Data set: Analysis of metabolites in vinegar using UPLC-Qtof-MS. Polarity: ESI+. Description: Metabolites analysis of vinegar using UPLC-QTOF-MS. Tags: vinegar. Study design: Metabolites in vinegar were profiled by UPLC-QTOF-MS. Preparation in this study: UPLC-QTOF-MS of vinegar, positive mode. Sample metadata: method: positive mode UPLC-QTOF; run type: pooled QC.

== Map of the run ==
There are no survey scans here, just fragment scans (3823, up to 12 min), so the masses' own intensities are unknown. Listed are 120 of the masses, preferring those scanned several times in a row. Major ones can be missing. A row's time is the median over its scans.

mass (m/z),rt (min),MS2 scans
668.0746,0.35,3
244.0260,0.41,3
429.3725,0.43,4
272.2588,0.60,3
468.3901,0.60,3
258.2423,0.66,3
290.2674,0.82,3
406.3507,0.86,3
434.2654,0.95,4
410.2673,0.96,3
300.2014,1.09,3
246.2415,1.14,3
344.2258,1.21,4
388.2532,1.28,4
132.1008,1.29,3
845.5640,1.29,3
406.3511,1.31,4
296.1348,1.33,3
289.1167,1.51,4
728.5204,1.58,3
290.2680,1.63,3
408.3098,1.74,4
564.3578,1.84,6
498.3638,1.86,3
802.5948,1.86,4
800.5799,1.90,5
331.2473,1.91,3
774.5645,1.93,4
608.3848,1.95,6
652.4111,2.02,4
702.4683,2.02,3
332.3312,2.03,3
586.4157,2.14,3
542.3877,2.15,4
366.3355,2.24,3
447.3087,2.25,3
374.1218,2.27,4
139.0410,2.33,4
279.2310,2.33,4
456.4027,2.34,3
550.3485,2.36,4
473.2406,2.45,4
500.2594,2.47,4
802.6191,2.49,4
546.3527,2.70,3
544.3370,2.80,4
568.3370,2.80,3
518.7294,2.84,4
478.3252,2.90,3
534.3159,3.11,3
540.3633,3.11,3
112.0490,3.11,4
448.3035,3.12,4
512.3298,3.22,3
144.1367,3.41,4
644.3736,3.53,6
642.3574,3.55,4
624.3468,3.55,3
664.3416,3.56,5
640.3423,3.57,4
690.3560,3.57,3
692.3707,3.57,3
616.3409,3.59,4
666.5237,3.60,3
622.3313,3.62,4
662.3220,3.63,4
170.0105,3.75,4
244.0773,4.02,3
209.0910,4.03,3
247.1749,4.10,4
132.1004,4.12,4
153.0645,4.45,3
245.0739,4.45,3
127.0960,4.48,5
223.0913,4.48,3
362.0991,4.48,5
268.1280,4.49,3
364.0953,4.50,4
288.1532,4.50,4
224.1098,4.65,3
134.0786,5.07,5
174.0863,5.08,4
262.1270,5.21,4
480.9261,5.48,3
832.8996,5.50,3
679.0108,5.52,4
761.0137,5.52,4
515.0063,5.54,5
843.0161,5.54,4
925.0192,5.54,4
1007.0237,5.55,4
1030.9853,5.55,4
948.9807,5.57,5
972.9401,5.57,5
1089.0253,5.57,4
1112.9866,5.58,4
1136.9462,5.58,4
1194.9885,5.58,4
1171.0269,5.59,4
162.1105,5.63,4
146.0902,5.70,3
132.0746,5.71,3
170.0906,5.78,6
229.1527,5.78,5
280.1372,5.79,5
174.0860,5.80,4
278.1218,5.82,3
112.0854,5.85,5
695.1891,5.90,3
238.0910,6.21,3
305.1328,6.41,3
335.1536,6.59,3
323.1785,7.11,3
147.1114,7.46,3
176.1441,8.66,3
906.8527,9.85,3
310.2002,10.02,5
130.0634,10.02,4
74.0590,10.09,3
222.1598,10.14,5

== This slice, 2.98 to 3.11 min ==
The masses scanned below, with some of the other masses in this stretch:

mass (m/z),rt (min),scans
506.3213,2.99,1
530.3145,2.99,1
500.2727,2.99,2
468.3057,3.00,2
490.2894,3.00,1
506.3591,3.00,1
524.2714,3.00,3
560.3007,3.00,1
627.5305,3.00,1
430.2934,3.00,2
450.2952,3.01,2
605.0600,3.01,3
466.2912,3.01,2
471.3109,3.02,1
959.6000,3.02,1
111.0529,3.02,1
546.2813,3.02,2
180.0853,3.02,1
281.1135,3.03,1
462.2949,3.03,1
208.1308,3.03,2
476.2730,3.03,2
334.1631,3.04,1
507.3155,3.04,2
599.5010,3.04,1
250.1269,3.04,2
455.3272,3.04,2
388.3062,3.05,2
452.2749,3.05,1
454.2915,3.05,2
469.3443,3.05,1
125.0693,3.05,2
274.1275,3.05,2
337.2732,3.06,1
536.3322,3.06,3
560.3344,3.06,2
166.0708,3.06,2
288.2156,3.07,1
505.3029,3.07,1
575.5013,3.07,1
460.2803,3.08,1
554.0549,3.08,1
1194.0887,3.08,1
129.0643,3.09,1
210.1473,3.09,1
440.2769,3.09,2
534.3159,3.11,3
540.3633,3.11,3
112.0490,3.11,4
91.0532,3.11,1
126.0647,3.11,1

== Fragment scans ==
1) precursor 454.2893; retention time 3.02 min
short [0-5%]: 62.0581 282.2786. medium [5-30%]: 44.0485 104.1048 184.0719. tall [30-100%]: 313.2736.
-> Composition C21H45NO7P+; not identified further. (p = 1.00). Likely class: Glycerophospholipids.
Peaks: 44.0485 C2H6N+ | 104.1048 C5H14NO+ | 184.0719 C5H15NO4P+ | 282.2786 C18H36NO+ loss of C3H9O6P | 313.2736 C19H37O3+ loss of C2H8NO4P

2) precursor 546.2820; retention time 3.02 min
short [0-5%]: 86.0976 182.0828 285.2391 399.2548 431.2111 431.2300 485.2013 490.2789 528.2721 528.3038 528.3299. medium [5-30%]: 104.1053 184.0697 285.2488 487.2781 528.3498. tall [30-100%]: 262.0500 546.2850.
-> Low-mass fragments fit 104.1053 C5H14NO+.

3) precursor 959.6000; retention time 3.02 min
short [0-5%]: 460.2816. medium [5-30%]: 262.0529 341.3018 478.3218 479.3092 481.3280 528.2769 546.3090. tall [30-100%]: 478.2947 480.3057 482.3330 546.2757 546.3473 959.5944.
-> Probably LPE 18:1, C23H46NO7P, as [2M+H]+. Another ion of the same compound would help confirm this. (p = 0.82)

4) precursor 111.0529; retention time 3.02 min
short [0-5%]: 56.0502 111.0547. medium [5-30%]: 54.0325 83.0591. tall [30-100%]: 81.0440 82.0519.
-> Likely formula C5H6N2O ([M+H]+, ion C5H7N2O+). (p = 0.88).
Structure candidates for C5H6N2O [M+H]+, most likely first: 35% Imidazole-4-acetaldehyde, O=CCc1c[nH]cn1 | 65% none of these
Peaks: 54.0325 C3H4N+ loss of C2H3NO | 81.0440 C4H5N2+ loss of CH2O | 83.0591 C4H7N2+ loss of CO | 111.0547 C5H7N2O+ precursor

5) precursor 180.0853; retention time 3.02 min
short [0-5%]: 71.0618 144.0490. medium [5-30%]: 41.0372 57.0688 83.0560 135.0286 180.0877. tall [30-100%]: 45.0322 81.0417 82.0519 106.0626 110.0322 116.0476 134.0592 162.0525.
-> Losses from the precursor: C2H7N to 135.0286. Low-mass fragments fit 45.0322 C2H5O+, 41.0372 C3H5+.

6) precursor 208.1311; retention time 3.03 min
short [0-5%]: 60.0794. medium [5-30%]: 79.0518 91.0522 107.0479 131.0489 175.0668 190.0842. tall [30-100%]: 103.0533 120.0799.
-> Composition C12H18NO2+; not identified further. (p = 1.00).
Peaks: 79.0518 C6H7+ loss of C6H11NO2 | 91.0522 C7H7+ loss of C5H11NO2 | 103.0533 C8H7+ loss of C4H11NO2 | 107.0479 C7H7O+ loss of C5H11NO | 120.0799 C8H10N+ loss of C4H8O2 | 131.0489 C9H7O+

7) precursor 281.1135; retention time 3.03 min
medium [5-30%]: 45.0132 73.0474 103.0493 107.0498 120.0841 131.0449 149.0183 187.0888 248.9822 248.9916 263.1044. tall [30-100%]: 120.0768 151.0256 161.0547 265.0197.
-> Ion formula probably C18H17O3+. Possibly formed in the source. Much of the strong signal is not assigned to this ion.

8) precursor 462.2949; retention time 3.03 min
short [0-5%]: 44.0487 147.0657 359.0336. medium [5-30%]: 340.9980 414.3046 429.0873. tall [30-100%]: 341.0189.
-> Appears at about the same time as scan 3, and together they fit one molecule, C23H46NO7P, as [2M+H]+ there and [M+H-H2O]+ here. Going by this scan only: Likely siloxane background ion. (p = 0.95)

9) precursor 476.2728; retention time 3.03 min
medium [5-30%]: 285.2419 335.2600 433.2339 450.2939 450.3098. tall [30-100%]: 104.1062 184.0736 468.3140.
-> Ion formula probably C23H43NO7P+. This scan alone may not settle the call. Much of the strong signal is not assigned to this ion.

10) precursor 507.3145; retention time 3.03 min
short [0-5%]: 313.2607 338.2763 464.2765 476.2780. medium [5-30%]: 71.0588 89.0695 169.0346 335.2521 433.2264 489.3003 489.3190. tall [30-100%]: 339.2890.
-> Tentatively the lipid LPC 14:1 (C22H44NO7P, [M+CH3CN+H]+). Another ion of the same compound would help confirm this. (p = 0.50).
Peaks: 71.0588 C3H7N2+ | 89.0695 C3H9N2O+ | 489.3003 C24H46N2O6P+ loss of H2O

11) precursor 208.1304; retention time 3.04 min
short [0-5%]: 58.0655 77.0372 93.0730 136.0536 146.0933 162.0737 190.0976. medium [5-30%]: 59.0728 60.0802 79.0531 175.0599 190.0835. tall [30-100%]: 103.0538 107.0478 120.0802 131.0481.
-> Composition C12H18NO2+; not identified further. (p = 1.00).
Peaks: 58.0655 C3H8N+ loss of C9H10O2 | 60.0802 C3H10N+ loss of C9H8O2 | 77.0372 C6H5+ loss of C6H13NO2 | 79.0531 C6H7+ loss of C6H11NO2 | 103.0538 C8H7+ loss of C4H11NO2 | 107.0478 C7H7O+ loss of C5H11NO | 120.0802 C8H10N+ loss of C4H8O2 | 131.0481 C9H7O+

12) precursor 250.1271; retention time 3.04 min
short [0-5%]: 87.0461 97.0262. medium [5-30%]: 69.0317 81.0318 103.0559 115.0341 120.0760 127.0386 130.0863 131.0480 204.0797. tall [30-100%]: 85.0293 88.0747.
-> Likely formula C10H19NO6 ([M+H]+, ion C10H20NO6+). (p = 0.89).
Structure candidates for C10H19NO6 [M+H]+, most likely first: 9% 2-(hydroxymethyl)-6-morpholin-4-yloxane-3,4,5-triol, OCC1OC(N2CCOCC2)C(O)C(O)C1O | 3% N-[3,4,5-trihydroxy-6-(hydroxymethyl)oxan-2-yl]butanamide, CCCC(=O)NC1OC(CO)C(O)C(O)C1O | 88% none of these
Peaks: 69.0317 C4H5O+ loss of C6H15NO5 | 81.0318 C5H5O+ | 85.0293 C4H5O2+ loss of C6H15NO4 | 88.0747 C4H10NO+ loss of C6H10O5 | 127.0386 C6H7O3+ | 130.0863 C6H12NO2+ loss of C4H8O4 | 131.0480 C9H7O+

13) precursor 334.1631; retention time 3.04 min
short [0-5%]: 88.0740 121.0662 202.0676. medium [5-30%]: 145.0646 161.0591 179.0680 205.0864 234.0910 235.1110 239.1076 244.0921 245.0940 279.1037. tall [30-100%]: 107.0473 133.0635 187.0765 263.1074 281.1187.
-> Likely formula C18H20O5 ([M+NH4]+, ion C18H24NO5+). (p = 0.97).
Peaks: 107.0473 C7H7O+ | 133.0635 C9H9O+ | 145.0646 C10H9O+ loss of C8H15NO4 | 161.0591 C10H9O2+ loss of C8H15NO3 | 179.0680 C10H11O3+ loss of C8H13NO2 | 205.0864 C12H13O3+ loss of C6H11NO2 | 234.0910 C16H12NO+ | 235.1110 C17H15O+ | 239.1076 C16H15O2+ | 245.0940 C18H13O+ | 263.1074 C18H15O2+ | 281.1187 C18H17O3+ loss of 2 H2O + NH3

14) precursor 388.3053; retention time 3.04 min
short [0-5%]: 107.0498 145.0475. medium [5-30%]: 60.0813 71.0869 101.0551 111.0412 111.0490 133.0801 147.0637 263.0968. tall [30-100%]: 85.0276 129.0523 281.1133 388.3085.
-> Lipid: CAR 14:0;O (C21H41NO5, [M+H]+).
Peaks: 60.0813 C3H10N+ | 71.0869 C5H11+ | 85.0276 C4H5O2+ | 107.0498 C7H7O+ | 129.0523 C6H9O3+ | 145.0475 C6H9O4+ | 147.0637 C6H11O4+

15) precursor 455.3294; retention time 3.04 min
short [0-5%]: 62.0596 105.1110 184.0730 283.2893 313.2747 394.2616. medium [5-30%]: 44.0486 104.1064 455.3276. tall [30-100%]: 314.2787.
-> Low-mass fragments fit 104.1064 C5H14NO+, 44.0486 C2H6N+.

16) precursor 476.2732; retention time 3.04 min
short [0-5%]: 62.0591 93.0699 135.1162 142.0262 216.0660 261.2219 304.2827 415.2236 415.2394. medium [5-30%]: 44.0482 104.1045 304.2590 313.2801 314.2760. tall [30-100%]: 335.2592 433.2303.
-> Tentatively the lipid LPE 16:0 (C21H44NO7P, [M+Na]+). Another ion of the same compound would help confirm this. (p = 0.61).
Peaks: 44.0482 C2H6N+ | 62.0591 C2H8NO+ | 104.1045 C5H14NO+ | 304.2827 C17H38NO3+ loss of C4H6NaO4P | 433.2303 C19H39NaO7P+ loss of C2H5N

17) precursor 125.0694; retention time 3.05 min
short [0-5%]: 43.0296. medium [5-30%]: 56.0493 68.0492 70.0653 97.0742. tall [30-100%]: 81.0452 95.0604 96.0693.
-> Likely formula C6H8N2O ([M+H]+, ion C6H9N2O+). (p = 0.96). Likely class: Azoles.
Structure candidates for C6H8N2O [M+H]+, most likely first: 20% 2-(3-methylimidazol-4-yl)acetaldehyde, Cn1cncc1CC=O | 19% Cn1cnc(CC=O)c1 | 3% 4-methylpyrazine-1-carbaldehyde, CN1C=CN(C=O)C=C1 | 58% none of these
Peaks: 56.0493 C3H6N+ loss of C3H3NO | 68.0492 C4H6N+ loss of C2H3NO | 70.0653 C4H8N+ loss of C2HNO | 81.0452 C4H5N2+ loss of C2H4O | 95.0604 C5H7N2+ loss of CH2O

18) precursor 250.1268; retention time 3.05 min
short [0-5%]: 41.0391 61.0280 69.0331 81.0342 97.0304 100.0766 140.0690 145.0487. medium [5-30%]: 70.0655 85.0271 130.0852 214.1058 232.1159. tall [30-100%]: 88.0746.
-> Likely formula C10H19NO6 ([M+H]+, ion C10H20NO6+). (p = 0.90).
Structure candidates for C10H19NO6 [M+H]+, most likely first: 9% 2-(hydroxymethyl)-6-morpholin-4-yloxane-3,4,5-triol, OCC1OC(N2CCOCC2)C(O)C(O)C1O | 3% N-[3,4,5-trihydroxy-6-(hydroxymethyl)oxan-2-yl]butanamide, CCCC(=O)NC1OC(CO)C(O)C(O)C1O | 88% none of these
Peaks: 41.0391 C3H5+ | 69.0331 C4H5O+ loss of C6H15NO5 | 70.0655 C4H8N+ loss of C6H12O6 | 85.0271 C4H5O2+ loss of C6H15NO4 | 88.0746 C4H10NO+ loss of C6H10O5 | 130.0852 C6H12NO2+ loss of C4H8O4 | 214.1058 C10H16NO4+ loss of 2 H2O | 232.1159 C10H18NO5+ loss of H2O

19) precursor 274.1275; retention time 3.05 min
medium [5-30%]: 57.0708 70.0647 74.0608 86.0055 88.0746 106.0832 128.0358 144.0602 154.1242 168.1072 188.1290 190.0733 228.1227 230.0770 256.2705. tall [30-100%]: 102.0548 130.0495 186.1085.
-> Ion formula probably C12H20NO6+. (p = 0.58). Likely class: Carboxylic acids and derivatives.
Peaks: 57.0708 C4H9+ | 70.0647 C4H8N+ | 74.0608 C3H8NO+ | 88.0746 C4H10NO+ loss of C8H10O5 | 102.0548 C4H8NO2+ loss of C8H12O4 | 130.0495 C5H8NO3+ loss of C7H12O3 | 188.1290 C9H18NO3+ loss of C3H2O3 | 228.1227 C11H18NO4+ loss of CH2O2

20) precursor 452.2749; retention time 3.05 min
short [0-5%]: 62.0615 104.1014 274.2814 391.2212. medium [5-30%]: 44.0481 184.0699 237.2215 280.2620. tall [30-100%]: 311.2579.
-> Composition C21H43NO7P+; not identified further. (p = 0.99). Likely class: Glycerophospholipids.
Peaks: 44.0481 C2H6N+ | 237.2215 C16H29O+ | 280.2620 C18H34NO+ loss of C3H9O6P | 311.2579 C19H35O3+ loss of C2H8NO4P

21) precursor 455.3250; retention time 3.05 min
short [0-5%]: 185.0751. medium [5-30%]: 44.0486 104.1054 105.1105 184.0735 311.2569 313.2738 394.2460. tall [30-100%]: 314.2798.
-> Low-mass fragments fit 104.1054 C5H14NO+, 44.0486 C2H6N+.

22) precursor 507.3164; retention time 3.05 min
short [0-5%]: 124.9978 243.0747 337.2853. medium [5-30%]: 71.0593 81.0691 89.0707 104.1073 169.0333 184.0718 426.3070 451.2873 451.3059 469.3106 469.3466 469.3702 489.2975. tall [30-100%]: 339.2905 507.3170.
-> Tentatively the lipid LPC 14:1 (C22H44NO7P, [M+CH3CN+H]+). Another ion of the same compound would help confirm this. (p = 0.50).
Peaks: 71.0593 C3H7N2+ | 81.0691 C6H9+ | 89.0707 C3H9N2O+ | 104.1073 C5H14NO+ | 184.0718 C5H15NO4P+ | 451.2873 C21H44N2O6P+ loss of C3H4O | 507.3170 C24H48N2O7P+ precursor

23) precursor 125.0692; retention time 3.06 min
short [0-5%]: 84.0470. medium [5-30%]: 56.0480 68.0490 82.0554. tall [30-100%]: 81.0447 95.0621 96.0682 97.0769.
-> Likely formula C6H8N2O ([M+H]+, ion C6H9N2O+). (p = 0.96). Likely class: Azoles.
Structure candidates for C6H8N2O [M+H]+, most likely first: 20% 2-(3-methylimidazol-4-yl)acetaldehyde, Cn1cncc1CC=O | 19% Cn1cnc(CC=O)c1 | 3% 4-methylpyrazine-1-carbaldehyde, CN1C=CN(C=O)C=C1 | 58% none of these
Peaks: 56.0480 C3H6N+ loss of C3H3NO | 68.0490 C4H6N+ loss of C2H3NO | 81.0447 C4H5N2+ loss of C2H4O | 97.0769 C5H9N2+ loss of CO

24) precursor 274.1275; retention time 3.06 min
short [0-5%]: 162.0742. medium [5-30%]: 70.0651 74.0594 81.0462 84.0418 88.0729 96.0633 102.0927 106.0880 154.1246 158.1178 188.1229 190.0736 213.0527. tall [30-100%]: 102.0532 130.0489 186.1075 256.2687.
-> Ion formula probably C12H20NO6+.

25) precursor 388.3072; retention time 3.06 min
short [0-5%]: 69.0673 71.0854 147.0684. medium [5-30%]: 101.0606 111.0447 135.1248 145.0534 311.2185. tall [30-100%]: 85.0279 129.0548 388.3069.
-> Composition C21H42NO5+; not identified further. (p = 0.98).
Peaks: 85.0279 C4H5O2+ | 101.0606 C5H9O2+ | 111.0447 C6H7O2+ | 129.0548 C6H9O3+ | 311.2185 C18H31O4+ | 388.3069 C21H42NO5+ precursor

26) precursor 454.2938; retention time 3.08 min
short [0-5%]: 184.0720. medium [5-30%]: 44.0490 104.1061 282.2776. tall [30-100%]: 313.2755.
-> Elutes with scan 16, and together they fit one molecule, C21H44NO7P, as [M+Na]+ there and [M+H]+ here. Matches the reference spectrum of LPE 16:0: C21H44NO7P, ion [M+H]+. (lysophosphatidylethanolamine).
Peaks: 282.2776 C18H36NO+ loss of C3H9O6P | 313.2755 C19H37O3+ loss of C2H8NO4P

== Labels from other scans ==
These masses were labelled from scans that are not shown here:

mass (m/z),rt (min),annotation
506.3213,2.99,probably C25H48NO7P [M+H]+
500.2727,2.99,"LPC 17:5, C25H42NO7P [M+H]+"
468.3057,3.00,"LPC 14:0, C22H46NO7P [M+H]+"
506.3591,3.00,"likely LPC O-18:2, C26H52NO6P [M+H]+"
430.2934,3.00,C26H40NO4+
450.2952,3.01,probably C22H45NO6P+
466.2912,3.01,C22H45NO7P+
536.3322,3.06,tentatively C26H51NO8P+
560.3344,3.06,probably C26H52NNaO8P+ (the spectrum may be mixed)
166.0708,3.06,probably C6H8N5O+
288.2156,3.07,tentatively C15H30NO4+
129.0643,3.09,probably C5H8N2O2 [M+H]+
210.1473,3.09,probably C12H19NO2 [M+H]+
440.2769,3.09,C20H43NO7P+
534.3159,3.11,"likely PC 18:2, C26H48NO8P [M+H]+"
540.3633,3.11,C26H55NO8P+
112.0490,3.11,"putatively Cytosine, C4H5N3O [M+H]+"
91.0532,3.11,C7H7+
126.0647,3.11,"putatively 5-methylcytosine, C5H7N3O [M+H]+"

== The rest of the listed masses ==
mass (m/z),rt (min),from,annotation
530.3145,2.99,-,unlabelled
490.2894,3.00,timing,probably [M+Na]+ of the molecule that gives 468.3057 (LPC 14:0)
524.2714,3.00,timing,probably [M+2Na-H]+ of the molecule that gives 959.6000 (likely LPE 18:1)
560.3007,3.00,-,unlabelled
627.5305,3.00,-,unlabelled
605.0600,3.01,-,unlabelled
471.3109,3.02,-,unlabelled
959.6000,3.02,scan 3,"likely LPE 18:1, C23H46NO7P [2M+H]+"
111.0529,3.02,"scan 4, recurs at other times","probably C5H6N2O [M+H]+ (perhaps background, or a peak's tail)"
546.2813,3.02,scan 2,unlabelled
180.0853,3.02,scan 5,unlabelled
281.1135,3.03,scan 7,tentatively C18H17O3+ (the spectrum may be mixed)
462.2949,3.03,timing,probably [M+H-H2O]+ of the molecule that gives 959.6000 (likely LPE 18:1)
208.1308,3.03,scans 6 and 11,C12H18NO2+
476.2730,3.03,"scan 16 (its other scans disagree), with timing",probably [M+Na]+ of the molecule that gives 454.2915 (putatively LPE 16:0)
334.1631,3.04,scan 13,probably C18H20O5 [M+NH4]+
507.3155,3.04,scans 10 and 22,"tentatively LPC 14:1, C22H44NO7P [M+CH3CN+H]+"
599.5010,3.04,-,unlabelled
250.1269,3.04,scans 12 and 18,probably C10H19NO6 [M+H]+
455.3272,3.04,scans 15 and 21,unlabelled
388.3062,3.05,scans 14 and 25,"CAR 14:0;O, C21H41NO5 [M+H]+"
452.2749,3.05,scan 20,C21H43NO7P+
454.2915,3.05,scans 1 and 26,"putatively LPE 16:0, C21H44NO7P [M+H]+"
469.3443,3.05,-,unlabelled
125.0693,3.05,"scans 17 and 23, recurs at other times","probably C6H8N2O [M+H]+ (perhaps background, or a peak's tail)"
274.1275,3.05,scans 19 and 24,tentatively C12H20NO6+
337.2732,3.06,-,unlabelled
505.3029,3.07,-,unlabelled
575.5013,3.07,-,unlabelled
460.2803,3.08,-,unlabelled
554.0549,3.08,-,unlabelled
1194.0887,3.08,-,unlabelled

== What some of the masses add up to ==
- At 3.00 min, 2 masses probably come from one molecule, LPC 14:0 (C22H46NO7P): 468.3057 [M+H]+ and 490.2894 [M+Na]+.
- At 3.02 min, 3 masses probably come from one molecule, likely LPE 18:1 (C23H46NO7P): 959.6000 [2M+H]+, 462.2949 [M+H-H2O]+ and 524.2714 [M+2Na-H]+.
- At 3.05 min, 2 masses probably come from one molecule, putatively LPE 16:0 (C21H44NO7P): 454.2915 [M+H]+ and 476.2730 [M+Na]+.